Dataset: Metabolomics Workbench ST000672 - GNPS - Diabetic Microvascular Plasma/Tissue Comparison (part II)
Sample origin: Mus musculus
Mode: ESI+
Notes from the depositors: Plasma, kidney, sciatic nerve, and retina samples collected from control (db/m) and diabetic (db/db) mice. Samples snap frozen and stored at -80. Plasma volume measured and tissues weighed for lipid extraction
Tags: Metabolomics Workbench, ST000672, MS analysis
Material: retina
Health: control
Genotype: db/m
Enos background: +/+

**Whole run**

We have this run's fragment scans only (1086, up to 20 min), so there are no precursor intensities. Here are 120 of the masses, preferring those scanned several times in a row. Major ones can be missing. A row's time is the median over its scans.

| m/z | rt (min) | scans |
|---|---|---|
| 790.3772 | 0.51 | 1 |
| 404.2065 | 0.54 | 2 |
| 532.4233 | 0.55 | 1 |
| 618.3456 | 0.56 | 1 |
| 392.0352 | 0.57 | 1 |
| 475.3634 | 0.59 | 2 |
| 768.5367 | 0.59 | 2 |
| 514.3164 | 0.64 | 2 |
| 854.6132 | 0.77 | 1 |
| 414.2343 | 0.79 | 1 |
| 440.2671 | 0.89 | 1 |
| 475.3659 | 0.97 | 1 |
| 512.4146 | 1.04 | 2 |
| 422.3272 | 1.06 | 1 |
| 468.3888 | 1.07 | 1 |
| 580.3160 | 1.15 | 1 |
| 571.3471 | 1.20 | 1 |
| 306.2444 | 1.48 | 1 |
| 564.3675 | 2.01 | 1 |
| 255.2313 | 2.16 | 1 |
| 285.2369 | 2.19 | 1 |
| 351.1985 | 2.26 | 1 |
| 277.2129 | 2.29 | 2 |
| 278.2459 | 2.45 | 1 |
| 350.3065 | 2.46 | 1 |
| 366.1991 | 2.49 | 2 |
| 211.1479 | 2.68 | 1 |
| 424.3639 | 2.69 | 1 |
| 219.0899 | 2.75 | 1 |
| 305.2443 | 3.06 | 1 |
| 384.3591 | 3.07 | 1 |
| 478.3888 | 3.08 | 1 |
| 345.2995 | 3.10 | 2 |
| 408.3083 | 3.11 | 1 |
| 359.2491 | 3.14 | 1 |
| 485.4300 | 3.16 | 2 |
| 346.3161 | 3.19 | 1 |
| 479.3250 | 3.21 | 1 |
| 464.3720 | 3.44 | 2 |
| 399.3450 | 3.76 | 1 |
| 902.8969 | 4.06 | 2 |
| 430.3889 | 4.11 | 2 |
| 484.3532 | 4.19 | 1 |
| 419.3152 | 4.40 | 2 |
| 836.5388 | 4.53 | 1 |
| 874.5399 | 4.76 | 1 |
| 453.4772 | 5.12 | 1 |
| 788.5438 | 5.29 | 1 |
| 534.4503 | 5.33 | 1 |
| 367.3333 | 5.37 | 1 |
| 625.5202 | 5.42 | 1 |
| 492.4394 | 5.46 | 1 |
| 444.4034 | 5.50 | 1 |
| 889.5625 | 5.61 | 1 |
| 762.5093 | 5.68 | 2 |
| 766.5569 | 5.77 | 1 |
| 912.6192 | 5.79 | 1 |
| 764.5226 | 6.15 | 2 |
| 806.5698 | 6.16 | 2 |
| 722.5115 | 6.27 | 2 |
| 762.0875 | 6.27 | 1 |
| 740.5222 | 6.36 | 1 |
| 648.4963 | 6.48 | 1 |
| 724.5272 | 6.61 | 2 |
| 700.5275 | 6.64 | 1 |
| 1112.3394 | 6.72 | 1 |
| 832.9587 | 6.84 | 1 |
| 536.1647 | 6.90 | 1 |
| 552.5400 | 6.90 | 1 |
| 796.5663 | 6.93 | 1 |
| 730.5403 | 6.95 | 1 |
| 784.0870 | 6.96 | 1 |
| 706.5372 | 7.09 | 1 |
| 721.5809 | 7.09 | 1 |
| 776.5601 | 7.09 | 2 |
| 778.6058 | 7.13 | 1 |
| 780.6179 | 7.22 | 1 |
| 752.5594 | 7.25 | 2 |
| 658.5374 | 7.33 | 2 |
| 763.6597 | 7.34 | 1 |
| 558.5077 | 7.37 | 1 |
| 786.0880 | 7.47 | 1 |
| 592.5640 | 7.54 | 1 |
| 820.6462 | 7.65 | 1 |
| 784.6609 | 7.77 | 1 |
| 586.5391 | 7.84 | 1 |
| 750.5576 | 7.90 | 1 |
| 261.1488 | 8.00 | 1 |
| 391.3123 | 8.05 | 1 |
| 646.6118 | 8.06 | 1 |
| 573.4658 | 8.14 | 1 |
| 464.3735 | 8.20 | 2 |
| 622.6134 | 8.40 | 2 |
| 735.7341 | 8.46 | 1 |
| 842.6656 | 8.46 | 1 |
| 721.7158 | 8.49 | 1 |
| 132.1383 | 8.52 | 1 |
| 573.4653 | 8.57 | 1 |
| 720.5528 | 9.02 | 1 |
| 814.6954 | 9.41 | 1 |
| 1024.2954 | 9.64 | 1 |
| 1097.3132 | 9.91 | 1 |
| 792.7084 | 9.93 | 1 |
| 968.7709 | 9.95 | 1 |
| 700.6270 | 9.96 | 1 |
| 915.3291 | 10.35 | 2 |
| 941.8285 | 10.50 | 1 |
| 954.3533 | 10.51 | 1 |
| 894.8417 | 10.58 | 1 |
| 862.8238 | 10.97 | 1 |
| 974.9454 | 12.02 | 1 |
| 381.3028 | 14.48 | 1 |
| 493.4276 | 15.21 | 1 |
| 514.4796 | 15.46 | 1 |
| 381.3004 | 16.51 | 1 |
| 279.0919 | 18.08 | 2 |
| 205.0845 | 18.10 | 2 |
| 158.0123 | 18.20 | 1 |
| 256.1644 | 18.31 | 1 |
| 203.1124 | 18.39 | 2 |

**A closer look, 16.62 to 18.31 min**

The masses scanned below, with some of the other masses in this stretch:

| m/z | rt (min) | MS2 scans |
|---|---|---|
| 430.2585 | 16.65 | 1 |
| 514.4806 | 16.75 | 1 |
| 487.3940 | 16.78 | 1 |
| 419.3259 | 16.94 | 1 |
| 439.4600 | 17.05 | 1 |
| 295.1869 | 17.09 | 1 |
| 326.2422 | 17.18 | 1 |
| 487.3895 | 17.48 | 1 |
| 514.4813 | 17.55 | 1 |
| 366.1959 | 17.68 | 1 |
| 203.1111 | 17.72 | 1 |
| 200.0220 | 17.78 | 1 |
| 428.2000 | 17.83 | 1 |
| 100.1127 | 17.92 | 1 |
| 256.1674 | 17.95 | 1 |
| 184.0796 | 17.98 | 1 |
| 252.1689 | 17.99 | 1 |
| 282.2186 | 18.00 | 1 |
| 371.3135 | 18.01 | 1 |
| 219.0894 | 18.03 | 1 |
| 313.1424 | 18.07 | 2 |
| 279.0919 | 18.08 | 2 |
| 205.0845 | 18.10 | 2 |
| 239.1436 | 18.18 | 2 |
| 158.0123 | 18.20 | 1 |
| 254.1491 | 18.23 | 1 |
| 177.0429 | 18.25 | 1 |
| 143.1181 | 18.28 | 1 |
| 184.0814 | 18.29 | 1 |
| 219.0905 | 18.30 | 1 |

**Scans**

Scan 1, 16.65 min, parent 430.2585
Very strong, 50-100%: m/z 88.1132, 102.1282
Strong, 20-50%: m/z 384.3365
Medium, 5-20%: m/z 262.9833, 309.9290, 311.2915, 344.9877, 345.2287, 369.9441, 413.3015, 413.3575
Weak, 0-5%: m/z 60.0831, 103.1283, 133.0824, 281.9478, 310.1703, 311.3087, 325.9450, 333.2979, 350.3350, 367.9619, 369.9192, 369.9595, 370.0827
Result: By mass alone: 102.1282 C6H16N+, 88.1132 C5H14N+. Tentative formulas, best first: C25H36NO5+ 0.10.

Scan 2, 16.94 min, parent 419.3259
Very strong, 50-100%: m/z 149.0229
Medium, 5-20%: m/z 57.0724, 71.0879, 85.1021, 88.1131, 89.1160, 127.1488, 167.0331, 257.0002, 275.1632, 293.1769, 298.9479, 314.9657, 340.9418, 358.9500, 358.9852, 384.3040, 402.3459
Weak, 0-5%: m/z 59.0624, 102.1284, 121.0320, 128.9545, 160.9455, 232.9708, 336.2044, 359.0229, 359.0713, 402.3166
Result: By mass alone: 127.1488 C9H19+, 88.1131 C5H14N+, 85.1021 C6H13+.

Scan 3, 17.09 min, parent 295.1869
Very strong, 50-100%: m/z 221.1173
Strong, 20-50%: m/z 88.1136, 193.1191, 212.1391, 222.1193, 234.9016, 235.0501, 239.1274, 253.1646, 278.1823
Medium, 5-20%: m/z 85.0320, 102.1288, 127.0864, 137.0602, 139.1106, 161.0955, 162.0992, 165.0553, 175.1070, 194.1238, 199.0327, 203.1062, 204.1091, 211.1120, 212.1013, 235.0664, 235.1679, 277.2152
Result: Neutral losses: C2H4O2 to 235.1679. By mass alone: 102.1288 C6H16N+.

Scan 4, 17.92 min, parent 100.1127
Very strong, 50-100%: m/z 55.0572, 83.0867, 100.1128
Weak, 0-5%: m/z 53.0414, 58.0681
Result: Ion formula C6H14N+; adduct and structure open.

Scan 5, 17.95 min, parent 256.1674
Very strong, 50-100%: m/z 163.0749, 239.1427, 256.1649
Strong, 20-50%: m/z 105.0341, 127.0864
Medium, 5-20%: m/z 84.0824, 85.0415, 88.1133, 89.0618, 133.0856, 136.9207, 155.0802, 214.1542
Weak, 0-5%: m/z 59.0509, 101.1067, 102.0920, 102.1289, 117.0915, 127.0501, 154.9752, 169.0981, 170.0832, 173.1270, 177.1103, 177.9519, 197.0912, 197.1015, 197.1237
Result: Ion formula probably C12H22N3O3+. Confidence 0.87.
Assigned peaks: 256.1649 C12H22N3O3+ precursor; 214.1542 C10H20N3O2+ (loss of C2H2O); 197.0912 C9H13N2O3+ (loss of C3H9N); 163.0749 C10H11O2+; 127.0864 C6H11N2O+; 105.0341 C7H5O+; 102.1289 C6H16N+; 88.1133 C5H14N+

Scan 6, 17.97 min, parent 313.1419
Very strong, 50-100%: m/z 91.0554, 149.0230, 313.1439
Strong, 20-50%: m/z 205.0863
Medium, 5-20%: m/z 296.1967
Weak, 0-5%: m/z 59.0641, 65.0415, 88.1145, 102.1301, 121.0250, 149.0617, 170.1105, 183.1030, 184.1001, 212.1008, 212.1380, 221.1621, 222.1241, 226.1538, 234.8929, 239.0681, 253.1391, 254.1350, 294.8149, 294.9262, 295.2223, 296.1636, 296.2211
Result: [M+H]+ of C19H20O4; probably Benzyl butyl phthalate, CCCCOC(=O)c1ccccc1C(=O)OCc1ccccc1 or a near isomer. A better scan would help confirm this. Confidence 0.72.
Assigned peaks: 313.1439 C19H21O4+ precursor; 205.0863 C12H13O3+; 149.0230 C8H5O3+; 91.0554 C7H7+

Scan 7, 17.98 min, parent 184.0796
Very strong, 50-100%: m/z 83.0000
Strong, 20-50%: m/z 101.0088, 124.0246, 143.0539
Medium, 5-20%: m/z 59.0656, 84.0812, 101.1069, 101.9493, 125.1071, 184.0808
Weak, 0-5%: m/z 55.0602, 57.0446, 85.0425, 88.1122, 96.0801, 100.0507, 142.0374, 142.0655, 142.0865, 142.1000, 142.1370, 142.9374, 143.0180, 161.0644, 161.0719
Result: By mass alone: 84.0812 C5H10N+.

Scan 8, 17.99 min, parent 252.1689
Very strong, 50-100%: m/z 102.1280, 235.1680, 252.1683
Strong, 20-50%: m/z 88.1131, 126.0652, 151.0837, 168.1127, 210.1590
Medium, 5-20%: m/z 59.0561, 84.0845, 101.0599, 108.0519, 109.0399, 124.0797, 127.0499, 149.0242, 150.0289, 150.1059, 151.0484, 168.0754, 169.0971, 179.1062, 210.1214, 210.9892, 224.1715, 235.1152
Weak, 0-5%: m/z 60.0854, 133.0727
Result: Neutral losses: C2H2O to 210.1590, C3H6 to 210.1214. By mass alone: 127.0499 C5H7N2O2+, 102.1280 C6H16N+, 88.1131 C5H14N+. Tentative formulas, best first: C13H22N3O2+ 0.14.

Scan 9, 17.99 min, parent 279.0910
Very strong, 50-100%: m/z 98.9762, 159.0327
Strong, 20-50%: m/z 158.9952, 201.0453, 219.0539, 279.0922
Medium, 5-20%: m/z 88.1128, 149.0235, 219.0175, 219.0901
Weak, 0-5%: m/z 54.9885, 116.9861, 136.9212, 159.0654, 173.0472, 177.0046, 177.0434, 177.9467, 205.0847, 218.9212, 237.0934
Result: Reads as metal adduct ion. Confidence 0.62.

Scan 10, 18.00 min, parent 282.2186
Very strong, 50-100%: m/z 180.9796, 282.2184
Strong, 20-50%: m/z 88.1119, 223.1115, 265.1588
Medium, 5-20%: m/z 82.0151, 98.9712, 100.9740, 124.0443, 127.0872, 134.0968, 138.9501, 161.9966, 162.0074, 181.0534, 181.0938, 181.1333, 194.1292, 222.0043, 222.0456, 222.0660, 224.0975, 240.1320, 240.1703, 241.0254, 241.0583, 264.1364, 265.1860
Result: By mass alone: 134.0968 C9H12N+, 88.1119 C5H14N+.

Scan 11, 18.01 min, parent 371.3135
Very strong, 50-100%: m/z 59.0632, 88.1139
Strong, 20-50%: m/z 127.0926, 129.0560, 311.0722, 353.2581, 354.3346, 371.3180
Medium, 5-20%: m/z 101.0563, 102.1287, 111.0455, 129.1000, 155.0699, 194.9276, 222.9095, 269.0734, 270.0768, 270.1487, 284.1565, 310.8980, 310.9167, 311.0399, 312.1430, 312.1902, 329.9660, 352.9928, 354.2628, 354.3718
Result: Ion formula probably C22H43O4+. This spectrum alone may not be enough to confirm it.

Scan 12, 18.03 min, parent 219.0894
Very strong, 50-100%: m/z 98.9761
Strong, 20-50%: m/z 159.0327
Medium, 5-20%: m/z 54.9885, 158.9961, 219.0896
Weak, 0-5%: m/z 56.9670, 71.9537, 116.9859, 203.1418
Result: Reads as metal adduct ion. Confidence 0.71.

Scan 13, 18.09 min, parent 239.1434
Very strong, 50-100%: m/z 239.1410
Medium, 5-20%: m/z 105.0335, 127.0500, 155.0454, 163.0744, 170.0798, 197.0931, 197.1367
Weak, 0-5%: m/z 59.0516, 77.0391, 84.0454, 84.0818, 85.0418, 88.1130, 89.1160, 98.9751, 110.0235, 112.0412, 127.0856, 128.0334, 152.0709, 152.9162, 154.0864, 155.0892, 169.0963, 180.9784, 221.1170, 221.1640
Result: By mass alone: 88.1130 C5H14N+, 77.0391 C6H5+.

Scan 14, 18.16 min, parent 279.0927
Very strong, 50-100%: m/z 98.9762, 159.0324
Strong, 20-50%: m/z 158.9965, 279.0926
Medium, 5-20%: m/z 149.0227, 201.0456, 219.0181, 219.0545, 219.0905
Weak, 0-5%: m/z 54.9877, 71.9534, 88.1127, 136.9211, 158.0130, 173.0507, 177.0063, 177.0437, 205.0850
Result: Ion formula C18H16OP+; adduct and structure open. Some main peaks are unassigned, so the spectrum may be mixed.

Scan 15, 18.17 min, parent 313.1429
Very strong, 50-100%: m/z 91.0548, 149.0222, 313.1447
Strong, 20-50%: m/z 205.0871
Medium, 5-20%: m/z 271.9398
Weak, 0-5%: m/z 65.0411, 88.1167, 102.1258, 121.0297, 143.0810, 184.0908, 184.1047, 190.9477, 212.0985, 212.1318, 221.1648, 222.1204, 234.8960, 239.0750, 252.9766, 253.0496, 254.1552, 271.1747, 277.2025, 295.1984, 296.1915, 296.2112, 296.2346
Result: Ion formula probably C19H21O4+. This spectrum alone may not be enough to confirm it. Confidence 0.62.
Ranked candidates for C19H20O4 [M+H]+: 0.48 Benzyl butyl phthalate, CCCCOC(=O)c1ccccc1C(=O)OCc1ccccc1; 0.52 none of these
Assigned peaks: 313.1447 C19H21O4+ precursor; 205.0871 C12H13O3+; 91.0548 C7H7+

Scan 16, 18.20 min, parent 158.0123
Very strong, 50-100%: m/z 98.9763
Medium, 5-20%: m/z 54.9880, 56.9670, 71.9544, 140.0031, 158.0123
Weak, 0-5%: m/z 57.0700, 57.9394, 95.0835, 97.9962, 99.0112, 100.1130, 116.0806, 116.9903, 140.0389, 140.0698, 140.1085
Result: Reads as inorganic or metal-containing ion. Confidence 0.80.

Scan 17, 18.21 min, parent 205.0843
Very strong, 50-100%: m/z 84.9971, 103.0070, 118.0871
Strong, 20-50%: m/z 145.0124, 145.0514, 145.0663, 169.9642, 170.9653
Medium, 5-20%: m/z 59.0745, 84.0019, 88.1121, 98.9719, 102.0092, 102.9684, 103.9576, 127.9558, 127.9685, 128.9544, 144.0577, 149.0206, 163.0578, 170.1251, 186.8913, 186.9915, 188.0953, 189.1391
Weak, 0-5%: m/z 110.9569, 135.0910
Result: Ion formula probably C12H13O3+. This spectrum alone may not be enough to confirm it. Some main peaks are unassigned, so the spectrum may be mixed.

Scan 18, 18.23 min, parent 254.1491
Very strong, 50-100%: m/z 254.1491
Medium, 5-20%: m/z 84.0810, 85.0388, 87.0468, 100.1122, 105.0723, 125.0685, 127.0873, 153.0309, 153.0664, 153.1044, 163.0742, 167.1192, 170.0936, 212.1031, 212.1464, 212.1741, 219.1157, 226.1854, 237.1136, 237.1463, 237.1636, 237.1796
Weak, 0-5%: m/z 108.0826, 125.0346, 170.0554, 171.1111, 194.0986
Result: Neutral losses: C3H6 to 212.1031. By mass alone: 170.0554 C6H8N3O3+, 127.0873 C6H11N2O+, 100.1122 C6H14N+, 85.0388 C3H5N2O+, 84.0810 C5H10N+. Often a marker: 84.0810 (lysine or pipecolate immonium); isomers are possible.

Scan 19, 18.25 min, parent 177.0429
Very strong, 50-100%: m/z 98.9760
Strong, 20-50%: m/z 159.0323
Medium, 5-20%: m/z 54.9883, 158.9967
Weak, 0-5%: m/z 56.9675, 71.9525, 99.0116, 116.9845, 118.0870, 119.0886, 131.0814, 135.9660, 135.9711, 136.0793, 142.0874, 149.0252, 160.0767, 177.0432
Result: Reads as metal adduct ion. Confidence 0.84.

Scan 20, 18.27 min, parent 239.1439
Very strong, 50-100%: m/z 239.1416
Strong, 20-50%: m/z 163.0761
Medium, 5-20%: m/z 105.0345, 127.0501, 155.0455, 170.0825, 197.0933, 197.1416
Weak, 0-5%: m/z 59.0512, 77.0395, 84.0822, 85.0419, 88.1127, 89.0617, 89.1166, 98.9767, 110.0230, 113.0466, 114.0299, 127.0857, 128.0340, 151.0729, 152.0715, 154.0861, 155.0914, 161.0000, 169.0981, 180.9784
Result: By mass alone: 88.1127 C5H14N+, 77.0395 C6H5+.

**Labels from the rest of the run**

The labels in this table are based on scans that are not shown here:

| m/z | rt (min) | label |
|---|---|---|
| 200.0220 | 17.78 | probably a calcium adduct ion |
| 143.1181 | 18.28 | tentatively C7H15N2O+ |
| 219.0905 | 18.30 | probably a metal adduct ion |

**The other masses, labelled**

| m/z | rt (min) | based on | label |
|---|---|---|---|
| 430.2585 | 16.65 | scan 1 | unassigned |
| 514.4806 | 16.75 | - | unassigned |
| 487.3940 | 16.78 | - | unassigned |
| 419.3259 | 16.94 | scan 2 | unassigned |
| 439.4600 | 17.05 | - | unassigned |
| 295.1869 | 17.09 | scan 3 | unassigned |
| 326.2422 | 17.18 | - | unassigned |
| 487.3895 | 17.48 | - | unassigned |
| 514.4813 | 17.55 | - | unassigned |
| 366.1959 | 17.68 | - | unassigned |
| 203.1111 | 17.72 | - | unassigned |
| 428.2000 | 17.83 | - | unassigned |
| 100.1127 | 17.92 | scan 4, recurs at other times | probably C6H14N+ (perhaps background, or a peak's tail) |
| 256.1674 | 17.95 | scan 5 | tentatively C12H22N3O3+ |
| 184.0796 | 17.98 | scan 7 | unassigned |
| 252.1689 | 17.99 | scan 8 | unassigned |
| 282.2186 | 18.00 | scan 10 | unassigned |
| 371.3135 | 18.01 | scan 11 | tentatively C22H43O4+ |
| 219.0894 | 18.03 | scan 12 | probably a metal adduct ion |
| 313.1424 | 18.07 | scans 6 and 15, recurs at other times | likely Benzyl butyl phthalate or an isomer, C19H20O4 [M+H]+, usually a lab contaminant (perhaps background, or a peak's tail) |
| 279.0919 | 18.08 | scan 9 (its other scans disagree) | probably a metal adduct ion |
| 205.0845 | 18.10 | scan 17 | tentatively C12H13O3+ (the spectrum may be mixed) |
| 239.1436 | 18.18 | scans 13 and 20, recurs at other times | unassigned (perhaps background, or a peak's tail) |
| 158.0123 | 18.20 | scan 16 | probably an inorganic or metal-containing ion |
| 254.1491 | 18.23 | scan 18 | unassigned |
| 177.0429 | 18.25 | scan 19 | probably a metal adduct ion |
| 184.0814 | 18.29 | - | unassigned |